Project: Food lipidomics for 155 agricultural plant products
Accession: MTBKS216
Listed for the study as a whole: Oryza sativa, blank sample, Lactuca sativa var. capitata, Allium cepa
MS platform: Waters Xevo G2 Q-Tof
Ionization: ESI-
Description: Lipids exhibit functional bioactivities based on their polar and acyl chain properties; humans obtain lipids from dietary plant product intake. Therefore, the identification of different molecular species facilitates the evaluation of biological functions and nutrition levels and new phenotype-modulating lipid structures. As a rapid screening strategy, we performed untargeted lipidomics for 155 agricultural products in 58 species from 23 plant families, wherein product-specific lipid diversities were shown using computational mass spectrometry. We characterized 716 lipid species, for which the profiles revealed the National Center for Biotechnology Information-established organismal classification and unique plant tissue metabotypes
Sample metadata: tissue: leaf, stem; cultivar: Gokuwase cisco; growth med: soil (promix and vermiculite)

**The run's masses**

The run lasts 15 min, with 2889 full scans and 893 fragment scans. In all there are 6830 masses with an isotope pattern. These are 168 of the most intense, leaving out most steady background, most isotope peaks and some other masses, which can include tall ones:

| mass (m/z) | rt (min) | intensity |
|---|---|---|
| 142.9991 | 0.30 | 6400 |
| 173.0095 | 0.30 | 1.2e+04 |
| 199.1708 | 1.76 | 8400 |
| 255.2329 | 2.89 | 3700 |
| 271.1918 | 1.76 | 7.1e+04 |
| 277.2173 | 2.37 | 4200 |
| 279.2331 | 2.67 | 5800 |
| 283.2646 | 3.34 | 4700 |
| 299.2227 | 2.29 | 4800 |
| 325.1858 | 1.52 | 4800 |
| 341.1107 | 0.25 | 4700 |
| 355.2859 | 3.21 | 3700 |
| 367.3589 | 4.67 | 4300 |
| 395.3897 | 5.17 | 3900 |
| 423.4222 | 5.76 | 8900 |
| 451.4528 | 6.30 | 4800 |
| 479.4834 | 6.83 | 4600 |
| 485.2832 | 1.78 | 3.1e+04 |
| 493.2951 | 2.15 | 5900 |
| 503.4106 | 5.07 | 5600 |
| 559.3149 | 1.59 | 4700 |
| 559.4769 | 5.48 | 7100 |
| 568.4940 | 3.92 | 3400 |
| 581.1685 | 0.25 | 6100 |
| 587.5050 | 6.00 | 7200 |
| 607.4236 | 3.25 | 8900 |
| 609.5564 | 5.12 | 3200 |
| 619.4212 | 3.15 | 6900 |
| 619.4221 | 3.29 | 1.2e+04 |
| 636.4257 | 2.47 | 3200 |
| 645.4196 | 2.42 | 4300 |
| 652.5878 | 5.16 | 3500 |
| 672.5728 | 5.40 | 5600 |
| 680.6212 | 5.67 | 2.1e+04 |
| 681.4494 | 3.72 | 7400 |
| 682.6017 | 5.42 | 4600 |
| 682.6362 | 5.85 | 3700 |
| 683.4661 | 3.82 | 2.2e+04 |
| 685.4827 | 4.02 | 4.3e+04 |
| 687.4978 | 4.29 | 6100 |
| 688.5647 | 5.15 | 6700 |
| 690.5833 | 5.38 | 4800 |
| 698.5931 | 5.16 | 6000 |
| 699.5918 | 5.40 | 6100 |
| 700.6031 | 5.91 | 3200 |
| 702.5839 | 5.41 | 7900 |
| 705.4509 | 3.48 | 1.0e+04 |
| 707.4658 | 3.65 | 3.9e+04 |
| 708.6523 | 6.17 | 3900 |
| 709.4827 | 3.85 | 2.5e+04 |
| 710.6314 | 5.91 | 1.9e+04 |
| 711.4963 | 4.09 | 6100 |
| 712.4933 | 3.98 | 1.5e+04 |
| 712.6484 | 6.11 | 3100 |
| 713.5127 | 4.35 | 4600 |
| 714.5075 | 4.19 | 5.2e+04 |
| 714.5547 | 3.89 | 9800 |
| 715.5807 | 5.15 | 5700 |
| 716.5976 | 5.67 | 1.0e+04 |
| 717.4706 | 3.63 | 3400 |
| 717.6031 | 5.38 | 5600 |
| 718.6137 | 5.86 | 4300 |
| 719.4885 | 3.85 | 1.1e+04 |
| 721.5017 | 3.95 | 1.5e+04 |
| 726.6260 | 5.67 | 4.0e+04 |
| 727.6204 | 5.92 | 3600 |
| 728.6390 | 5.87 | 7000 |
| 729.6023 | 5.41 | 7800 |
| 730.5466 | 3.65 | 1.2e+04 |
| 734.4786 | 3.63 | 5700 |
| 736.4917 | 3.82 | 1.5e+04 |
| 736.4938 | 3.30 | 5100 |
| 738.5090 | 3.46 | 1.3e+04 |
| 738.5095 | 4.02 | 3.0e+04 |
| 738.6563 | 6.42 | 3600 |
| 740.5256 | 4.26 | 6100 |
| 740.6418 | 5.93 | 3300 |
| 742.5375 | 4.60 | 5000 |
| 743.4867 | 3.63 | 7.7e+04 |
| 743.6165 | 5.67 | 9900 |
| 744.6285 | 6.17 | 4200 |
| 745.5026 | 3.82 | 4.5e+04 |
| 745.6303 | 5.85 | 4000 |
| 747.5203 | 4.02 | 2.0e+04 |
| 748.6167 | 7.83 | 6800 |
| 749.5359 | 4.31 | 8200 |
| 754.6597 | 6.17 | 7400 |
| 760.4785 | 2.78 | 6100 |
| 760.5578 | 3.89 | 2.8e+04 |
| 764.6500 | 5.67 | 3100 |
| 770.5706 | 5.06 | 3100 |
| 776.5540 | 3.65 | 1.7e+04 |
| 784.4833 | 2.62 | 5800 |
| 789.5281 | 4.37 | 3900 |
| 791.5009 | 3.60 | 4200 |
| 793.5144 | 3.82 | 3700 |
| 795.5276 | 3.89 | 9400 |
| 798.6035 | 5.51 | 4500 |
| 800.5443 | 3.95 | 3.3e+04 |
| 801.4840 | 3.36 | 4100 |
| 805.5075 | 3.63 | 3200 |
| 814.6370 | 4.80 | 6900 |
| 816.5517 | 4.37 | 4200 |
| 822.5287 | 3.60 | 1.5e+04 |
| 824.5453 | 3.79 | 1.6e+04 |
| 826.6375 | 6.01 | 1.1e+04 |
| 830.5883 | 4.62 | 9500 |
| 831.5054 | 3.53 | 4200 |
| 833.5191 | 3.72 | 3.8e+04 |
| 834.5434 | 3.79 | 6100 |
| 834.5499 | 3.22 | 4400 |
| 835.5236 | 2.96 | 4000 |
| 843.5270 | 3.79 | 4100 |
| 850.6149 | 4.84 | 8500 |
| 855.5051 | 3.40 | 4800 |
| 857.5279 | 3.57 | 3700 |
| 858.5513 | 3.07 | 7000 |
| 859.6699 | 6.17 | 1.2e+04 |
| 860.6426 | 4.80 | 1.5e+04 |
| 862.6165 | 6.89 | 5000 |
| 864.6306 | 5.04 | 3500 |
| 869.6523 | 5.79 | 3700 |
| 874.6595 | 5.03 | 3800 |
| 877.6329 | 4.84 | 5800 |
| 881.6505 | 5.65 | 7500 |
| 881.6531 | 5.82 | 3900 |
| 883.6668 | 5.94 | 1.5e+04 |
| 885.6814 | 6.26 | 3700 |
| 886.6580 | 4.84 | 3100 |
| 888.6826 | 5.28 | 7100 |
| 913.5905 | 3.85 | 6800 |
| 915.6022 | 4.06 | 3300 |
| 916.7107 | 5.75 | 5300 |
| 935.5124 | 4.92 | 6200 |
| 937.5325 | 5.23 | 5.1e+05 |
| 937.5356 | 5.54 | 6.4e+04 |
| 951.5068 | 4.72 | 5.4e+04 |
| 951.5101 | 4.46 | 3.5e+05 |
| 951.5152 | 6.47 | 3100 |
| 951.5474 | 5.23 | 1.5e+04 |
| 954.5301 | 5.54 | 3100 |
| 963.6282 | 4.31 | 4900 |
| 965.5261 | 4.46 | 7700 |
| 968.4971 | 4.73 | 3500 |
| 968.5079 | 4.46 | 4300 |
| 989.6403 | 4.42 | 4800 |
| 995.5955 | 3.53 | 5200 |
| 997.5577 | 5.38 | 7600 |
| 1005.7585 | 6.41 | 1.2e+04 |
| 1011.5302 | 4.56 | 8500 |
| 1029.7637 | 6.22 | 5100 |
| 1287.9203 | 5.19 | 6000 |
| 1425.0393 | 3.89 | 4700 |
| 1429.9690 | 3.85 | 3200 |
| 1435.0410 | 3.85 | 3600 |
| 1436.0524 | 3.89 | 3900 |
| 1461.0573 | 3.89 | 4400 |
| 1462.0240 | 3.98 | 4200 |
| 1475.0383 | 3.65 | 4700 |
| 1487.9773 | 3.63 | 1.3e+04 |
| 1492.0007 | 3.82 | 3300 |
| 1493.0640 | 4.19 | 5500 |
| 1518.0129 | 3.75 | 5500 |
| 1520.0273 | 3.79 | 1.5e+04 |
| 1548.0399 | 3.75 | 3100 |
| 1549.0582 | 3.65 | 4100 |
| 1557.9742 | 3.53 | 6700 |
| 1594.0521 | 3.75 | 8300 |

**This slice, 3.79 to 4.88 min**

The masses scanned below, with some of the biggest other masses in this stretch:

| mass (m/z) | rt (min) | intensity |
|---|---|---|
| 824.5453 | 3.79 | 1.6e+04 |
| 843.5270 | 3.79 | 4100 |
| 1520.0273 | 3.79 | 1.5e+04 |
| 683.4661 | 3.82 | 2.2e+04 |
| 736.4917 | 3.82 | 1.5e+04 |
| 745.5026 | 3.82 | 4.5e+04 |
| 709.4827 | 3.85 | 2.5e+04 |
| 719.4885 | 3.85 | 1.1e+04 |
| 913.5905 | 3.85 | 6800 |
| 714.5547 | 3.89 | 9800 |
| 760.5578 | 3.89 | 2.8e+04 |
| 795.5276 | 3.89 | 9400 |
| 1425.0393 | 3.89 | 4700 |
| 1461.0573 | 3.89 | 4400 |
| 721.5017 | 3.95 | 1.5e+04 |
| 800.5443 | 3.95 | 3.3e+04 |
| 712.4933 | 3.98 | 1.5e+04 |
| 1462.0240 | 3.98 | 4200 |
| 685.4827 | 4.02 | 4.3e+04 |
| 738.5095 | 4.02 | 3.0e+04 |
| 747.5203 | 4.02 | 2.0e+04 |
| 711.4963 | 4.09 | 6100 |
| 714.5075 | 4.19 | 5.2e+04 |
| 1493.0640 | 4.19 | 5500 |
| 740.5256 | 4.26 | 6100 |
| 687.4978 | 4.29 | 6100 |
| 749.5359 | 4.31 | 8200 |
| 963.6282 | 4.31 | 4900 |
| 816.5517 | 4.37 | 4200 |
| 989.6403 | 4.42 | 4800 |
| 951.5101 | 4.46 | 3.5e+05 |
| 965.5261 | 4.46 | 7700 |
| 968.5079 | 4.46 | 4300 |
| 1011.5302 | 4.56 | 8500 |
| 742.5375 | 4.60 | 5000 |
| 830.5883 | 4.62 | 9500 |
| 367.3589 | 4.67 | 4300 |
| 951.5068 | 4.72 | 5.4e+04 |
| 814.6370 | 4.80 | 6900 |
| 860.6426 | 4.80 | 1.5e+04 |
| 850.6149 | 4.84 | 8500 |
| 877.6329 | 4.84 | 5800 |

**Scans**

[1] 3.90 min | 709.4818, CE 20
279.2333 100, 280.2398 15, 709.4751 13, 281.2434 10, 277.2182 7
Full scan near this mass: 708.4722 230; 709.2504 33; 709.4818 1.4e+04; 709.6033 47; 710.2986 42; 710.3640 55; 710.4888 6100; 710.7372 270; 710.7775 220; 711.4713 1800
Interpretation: [M-H]- of *OCC(COP(=O)(O)OC)O* with * = 2 chains, 36:4 in total, C40H71O8P; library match, given at the level the spectrum supports. Only the total of carbons and double bonds is known.
Assigned peaks:
277.2182: C18H29O2-
279.2333: C18H31O2-
709.4751: precursor

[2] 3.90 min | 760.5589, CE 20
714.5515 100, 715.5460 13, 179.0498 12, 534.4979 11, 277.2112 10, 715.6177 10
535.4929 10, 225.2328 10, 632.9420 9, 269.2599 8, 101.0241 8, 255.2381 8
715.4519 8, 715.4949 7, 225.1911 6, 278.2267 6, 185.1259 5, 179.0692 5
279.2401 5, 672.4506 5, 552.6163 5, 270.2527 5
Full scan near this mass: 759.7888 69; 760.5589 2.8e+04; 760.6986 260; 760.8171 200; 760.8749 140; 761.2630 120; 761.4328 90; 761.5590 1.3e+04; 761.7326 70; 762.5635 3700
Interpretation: The ion is C41H78NO11-. Confidence 0.99.
Assigned peaks:
101.0241: C4H5O3-
179.0498: C13H7O-
714.5515: C40H76NO9- (CH2O2 lost)
715.4949: C39H71O11- (C2H7N lost)

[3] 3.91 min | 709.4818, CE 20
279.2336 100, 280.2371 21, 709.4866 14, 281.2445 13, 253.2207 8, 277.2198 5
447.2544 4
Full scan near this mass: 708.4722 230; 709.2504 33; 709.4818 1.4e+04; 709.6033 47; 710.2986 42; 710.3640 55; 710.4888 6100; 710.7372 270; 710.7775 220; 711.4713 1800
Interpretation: Lipid *OCC(COP(=O)(O)OC)O* with * = 2 chains, 36:4 in total (C40H71O8P, [M-H]-), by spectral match. Only the total of carbons and double bonds is known.
Assigned peaks:
279.2336: C18H31O2-
447.2544: C22H40O7P-
709.4866: precursor

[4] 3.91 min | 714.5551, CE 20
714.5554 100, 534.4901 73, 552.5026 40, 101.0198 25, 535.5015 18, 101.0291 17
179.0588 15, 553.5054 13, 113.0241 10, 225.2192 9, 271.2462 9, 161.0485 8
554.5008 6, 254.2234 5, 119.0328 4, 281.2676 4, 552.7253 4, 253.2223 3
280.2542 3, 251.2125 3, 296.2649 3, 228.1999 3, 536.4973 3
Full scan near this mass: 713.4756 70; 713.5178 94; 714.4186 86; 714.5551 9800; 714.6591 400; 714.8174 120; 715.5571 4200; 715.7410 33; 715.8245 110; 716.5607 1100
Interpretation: Appears at about the same time as scan 2, whose fragments include this mass, so it may be a piece broken off in the ion source. Going by this scan only: The ion is C40H76NO9-. Confidence 0.95.
Assigned peaks:
113.0241: C5H5O3-
161.0485: C9H7NO2-•
179.0588: C9H9NO3-•
534.4901: C34H64NO3-
552.5026: C34H66NO4-
714.5554: precursor

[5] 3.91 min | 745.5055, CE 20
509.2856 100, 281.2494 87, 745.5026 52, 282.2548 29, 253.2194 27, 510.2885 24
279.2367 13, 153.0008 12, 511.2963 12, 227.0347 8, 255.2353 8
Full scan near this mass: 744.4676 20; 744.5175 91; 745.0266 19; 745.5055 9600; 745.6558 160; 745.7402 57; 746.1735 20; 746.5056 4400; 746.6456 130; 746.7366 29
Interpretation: Ion formula probably C40H74O10P-.
Assigned peaks:
227.0347: C13H7O4-
281.2494: C18H33O2-
509.2856: C24H46O9P-
745.5026: precursor

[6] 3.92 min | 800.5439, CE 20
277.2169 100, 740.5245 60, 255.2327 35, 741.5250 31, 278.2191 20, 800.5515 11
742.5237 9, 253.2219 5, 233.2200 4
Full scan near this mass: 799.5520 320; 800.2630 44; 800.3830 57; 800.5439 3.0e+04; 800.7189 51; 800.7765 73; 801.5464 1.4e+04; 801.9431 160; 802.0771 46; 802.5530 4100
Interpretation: Lipid: PC 16:0_18:3 (C42H78NO8P, [M+HCOO]-). Chain lengths come from the fragments; sn-positions and double-bond positions are open.
Assigned peaks:
255.2327: C16H31O2-
277.2169: C18H29O2-
740.5245: C41H75NO8P- (C2H4O2 lost)
800.5515: precursor

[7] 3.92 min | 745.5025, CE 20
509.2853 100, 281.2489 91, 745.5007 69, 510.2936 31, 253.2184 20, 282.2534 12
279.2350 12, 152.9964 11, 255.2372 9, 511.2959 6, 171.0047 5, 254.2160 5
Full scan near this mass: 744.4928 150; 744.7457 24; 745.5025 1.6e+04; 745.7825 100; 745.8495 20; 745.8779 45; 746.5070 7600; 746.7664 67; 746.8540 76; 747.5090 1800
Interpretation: Fragments are those of a phosphatidylglycerol (or its isomer BMP). Mass fits PG 16:1_18:1, C40H75O10P, as [M-H]-.
Assigned peaks:
152.9964: C3H6O5P-
253.2184: C16H29O2-
281.2489: C18H33O2-
509.2853: C24H46O9P-
745.5007: precursor

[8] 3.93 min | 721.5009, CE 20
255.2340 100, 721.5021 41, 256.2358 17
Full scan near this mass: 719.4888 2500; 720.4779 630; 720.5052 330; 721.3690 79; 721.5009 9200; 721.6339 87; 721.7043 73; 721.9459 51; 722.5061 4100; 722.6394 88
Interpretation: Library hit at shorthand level: PG 16:0_16:0 | C38H75O10P | [M-H]-.
Assigned peaks:
255.2340: C16H31O2-
721.5021: precursor

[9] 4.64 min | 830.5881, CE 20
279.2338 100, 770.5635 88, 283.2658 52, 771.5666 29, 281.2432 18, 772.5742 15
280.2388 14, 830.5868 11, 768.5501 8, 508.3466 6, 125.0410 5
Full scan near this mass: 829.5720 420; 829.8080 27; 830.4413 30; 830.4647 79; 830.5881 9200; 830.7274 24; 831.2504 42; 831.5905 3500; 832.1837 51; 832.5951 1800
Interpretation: PC 18:0_18:2, C44H84NO8P, [M+HCOO]-; phosphatidylcholine by its class-specific fragments. Double-bond positions are not determined.
Assigned peaks:
279.2338: C18H31O2-
283.2658: C18H35O2-
768.5501: C43H79NO8P- (C2H6O2 lost)
830.5868: precursor

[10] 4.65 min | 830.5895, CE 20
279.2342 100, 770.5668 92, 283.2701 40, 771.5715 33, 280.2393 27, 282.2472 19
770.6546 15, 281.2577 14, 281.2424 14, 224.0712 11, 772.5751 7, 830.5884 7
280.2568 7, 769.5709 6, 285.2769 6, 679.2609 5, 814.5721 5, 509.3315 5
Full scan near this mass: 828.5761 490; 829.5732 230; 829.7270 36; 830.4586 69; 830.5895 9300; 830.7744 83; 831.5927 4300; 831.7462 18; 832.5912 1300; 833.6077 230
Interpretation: Likely formula C44H84NO8P ([M+HCOO]-, ion C45H85NO10P-). Confidence 0.96.
Assigned peaks:
224.0712: C14H10NO2-
279.2342: C18H31O2-
770.5668: C43H81NO8P- (C2H4O2 lost)
830.5884: precursor

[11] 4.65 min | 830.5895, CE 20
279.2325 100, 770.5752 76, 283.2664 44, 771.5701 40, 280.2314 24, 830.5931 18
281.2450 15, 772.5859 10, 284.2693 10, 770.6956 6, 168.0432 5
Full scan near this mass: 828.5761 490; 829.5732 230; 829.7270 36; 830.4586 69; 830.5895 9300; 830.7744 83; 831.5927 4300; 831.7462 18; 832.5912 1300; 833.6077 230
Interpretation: [M+HCOO]- of PC 18:0_18:2, C44H84NO8P (rule-based lipid annotation). Double-bond positions are not determined.
Assigned peaks:
168.0432: C4H11NO4P-
279.2325: C18H31O2-
772.5859: C43H83NO8P- (C2H2O2 lost)
830.5931: precursor

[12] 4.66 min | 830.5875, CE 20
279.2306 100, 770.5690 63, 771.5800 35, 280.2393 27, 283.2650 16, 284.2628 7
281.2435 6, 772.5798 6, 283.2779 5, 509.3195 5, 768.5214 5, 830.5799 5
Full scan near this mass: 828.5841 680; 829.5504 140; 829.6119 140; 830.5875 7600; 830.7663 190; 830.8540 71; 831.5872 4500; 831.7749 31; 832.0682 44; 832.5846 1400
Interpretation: Lipid: PC 18:0_18:2 (C44H84NO8P, [M+HCOO]-).
Assigned peaks:
283.2650: C18H35O2-
768.5214: C42H75NO9P-
770.5690: C43H81NO8P- (C2H4O2 lost)
771.5800: C43H82NO8P-•

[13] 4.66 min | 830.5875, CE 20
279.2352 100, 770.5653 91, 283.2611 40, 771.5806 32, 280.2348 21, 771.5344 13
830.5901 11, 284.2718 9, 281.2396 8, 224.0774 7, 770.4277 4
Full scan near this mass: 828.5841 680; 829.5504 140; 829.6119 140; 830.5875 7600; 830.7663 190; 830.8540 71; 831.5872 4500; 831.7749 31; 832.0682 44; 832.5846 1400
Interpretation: PC 18:0_18:2, C44H84NO8P, [M+HCOO]-; phosphatidylcholine by its class-specific fragments. Chain lengths come from the fragments; sn-positions and double-bond positions are open.
Assigned peaks:
224.0774: C7H14NO7-
770.5653: C43H81NO8P- (C2H4O2 lost)
830.5901: precursor

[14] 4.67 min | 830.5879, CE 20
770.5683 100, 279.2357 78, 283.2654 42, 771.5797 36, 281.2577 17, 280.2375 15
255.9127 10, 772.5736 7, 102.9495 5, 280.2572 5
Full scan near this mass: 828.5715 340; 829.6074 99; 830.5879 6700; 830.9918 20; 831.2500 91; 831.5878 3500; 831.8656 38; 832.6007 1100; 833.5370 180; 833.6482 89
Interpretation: [M+HCOO]- of PC 18:0_18:2, C44H84NO8P (rule-based lipid annotation). Chain lengths come from the fragments; sn-positions and double-bond positions are open.
Assigned peaks:
283.2654: C18H35O2-
770.5683: C43H81NO8P- (C2H4O2 lost)
771.5797: C43H82NO8P-•

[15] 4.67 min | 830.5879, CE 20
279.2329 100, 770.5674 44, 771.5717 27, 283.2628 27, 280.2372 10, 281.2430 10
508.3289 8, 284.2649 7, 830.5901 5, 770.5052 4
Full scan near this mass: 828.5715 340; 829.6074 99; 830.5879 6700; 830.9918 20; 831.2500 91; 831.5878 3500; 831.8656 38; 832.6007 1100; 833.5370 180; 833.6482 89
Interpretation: [M+HCOO]- of PC 18:0_18:2, C44H84NO8P (rule-based lipid annotation). Double-bond positions are not determined.
Assigned peaks:
279.2329: C18H31O2-
283.2628: C18H35O2-
508.3289: C28H46NO7-
770.5674: C43H81NO8P- (C2H4O2 lost)
830.5901: precursor

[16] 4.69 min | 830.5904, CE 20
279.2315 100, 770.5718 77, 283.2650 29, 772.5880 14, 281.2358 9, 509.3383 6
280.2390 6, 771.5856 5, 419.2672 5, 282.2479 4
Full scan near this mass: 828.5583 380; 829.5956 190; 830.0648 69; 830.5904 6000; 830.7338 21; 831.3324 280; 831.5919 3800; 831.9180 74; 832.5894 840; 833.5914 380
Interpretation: Level 3: PC 18:0_18:2 | C44H84NO8P | [M+HCOO]-.
Assigned peaks:
279.2315: C18H31O2-
283.2650: C18H35O2-
509.3383: C29H50O5P-
770.5718: C43H81NO8P- (C2H4O2 lost)
772.5880: C43H83NO8P- (C2H2O2 lost)

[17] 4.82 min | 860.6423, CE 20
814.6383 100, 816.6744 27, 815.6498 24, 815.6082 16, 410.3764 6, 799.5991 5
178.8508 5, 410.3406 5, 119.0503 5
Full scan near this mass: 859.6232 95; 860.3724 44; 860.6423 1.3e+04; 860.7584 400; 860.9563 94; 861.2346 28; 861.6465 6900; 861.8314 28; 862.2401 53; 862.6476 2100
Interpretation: The ion is C47H90NO12-. Confidence 0.99.
Assigned peaks:
119.0503: C8H7O-
410.3406: C28H44NO-
799.5991: C45H83O11- (C2H7NO lost)
814.6383: C46H88NO10- (CH2O2 lost)
815.6082: C45H85NO11-•

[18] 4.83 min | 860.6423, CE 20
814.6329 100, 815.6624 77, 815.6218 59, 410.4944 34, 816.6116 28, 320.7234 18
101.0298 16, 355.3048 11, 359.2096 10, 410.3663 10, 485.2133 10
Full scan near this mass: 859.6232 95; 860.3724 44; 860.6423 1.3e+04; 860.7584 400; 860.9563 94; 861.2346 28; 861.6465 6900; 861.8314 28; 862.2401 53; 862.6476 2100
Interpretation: Ion formula probably C47H91NO10P-. Confidence 0.50.
Assigned peaks:
410.3663: C25H48NO3-
814.6329: C46H89NO8P- (CH2O2 lost)
815.6218: C46H88O9P- (CH3NO lost)
816.6116: C45H87NO9P- (C2H4O lost)

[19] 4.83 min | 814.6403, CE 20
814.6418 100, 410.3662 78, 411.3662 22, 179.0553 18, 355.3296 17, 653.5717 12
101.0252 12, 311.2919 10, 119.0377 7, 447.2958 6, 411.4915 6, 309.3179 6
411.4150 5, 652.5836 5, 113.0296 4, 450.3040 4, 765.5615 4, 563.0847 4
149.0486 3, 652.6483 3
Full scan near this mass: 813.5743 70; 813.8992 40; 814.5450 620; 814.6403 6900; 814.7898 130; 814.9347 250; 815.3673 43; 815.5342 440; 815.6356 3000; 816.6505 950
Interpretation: Appears at about the same time as scan 17, which has this ion among its fragments, so it may be a piece broken off in the ion source. Going by this scan only: Tentatively the lipid HexCer 40:1;O4 (C46H89NO10, [M-H]-). Confidence 0.61.
Assigned peaks:
101.0252: C4H5O3-
179.0553: C6H11O6-
309.3179: C21H41O-
410.3662: C25H48NO3-
447.2958: C23H43O8-
450.3040: C22H44NO8-
652.5836: C40H78NO5-
653.5717: C40H77O6-
814.6418: precursor

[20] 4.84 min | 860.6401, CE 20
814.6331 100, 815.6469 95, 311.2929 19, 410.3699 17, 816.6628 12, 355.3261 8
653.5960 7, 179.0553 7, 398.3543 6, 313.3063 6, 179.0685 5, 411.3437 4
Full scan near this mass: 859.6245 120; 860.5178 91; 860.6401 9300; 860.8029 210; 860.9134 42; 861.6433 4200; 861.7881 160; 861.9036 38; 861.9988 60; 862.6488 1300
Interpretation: Appears at about the same time as scan 19, and together they fit one molecule, C46H89NO10, as [M-H]- there and [M+HCOO]- here. So this ion is probably C47H90NO12-.

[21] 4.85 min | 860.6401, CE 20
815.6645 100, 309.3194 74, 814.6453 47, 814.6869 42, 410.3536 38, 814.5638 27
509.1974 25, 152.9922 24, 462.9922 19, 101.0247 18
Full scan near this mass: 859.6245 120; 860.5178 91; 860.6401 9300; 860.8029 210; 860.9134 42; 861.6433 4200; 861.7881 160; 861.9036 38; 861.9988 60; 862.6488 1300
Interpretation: Appears at about the same time as scan 19, and together they fit one molecule, C46H89NO10, as [M-H]- there and [M+HCOO]- here. That would make the ion C47H90NO12-.

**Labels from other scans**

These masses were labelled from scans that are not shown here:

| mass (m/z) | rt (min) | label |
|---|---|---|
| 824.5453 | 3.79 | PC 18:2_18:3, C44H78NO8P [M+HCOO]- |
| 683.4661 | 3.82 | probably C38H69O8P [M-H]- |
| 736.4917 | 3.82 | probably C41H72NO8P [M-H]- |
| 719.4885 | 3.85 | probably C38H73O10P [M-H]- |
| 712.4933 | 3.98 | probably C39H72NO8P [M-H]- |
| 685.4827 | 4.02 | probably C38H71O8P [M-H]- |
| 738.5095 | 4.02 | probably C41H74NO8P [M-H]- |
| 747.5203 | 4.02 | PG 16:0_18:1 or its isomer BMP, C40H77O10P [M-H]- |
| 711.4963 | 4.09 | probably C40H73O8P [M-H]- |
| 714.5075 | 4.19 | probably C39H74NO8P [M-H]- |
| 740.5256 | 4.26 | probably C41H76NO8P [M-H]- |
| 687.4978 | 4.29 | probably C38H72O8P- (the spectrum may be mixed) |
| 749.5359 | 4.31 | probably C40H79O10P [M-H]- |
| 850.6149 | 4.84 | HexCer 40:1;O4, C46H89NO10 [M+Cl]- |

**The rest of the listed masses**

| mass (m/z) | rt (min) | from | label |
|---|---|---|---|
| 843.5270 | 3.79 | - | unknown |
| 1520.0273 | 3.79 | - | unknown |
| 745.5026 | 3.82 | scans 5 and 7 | PG 16:1_18:1 or its isomer BMP, C40H75O10P [M-H]- |
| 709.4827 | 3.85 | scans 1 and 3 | probably C40H71O8P [M-H]- |
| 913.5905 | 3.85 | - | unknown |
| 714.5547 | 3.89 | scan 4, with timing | C40H76NO9-, probably an in-source fragment of the molecule that gives 760.5578 (C41H78NO11-) |
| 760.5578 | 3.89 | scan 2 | C41H78NO11- |
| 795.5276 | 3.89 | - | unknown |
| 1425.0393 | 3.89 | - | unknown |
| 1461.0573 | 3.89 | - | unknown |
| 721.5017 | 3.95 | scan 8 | putatively PG 16:0_16:0 or its isomer BMP, C38H75O10P [M-H]- |
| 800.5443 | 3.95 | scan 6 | PC 16:0_18:3, C42H78NO8P [M+HCOO]- |
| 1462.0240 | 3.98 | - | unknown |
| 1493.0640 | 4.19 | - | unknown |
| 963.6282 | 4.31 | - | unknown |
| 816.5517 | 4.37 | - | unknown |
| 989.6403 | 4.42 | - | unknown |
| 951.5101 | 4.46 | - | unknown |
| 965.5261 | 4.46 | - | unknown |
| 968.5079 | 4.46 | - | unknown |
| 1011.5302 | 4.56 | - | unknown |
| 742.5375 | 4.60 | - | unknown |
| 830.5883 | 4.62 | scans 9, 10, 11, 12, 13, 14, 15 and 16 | PC 18:0_18:2, C44H84NO8P [M+HCOO]- |
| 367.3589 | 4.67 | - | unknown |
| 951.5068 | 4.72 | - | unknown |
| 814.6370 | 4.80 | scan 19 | tentatively HexCer 40:1;O4, C46H89NO10 [M-H]- |
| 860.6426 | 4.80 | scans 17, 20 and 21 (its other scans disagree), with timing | probably [M+HCOO]- of the molecule that gives 814.6370 (tentatively HexCer 40:1;O4) |
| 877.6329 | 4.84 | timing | probably [M+NO3]- of the molecule that gives 850.6149 (HexCer 40:1;O4) |

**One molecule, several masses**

- At 4.80 min, 2 masses probably come from one molecule, tentatively HexCer 40:1;O4 (C46H89NO10): 814.6370 [M-H]- and 860.6426 [M+HCOO]-.
- At 4.84 min, 2 masses probably come from one molecule, HexCer 40:1;O4 (C46H89NO10): 850.6149 [M+Cl]- and 877.6329 [M+NO3]-.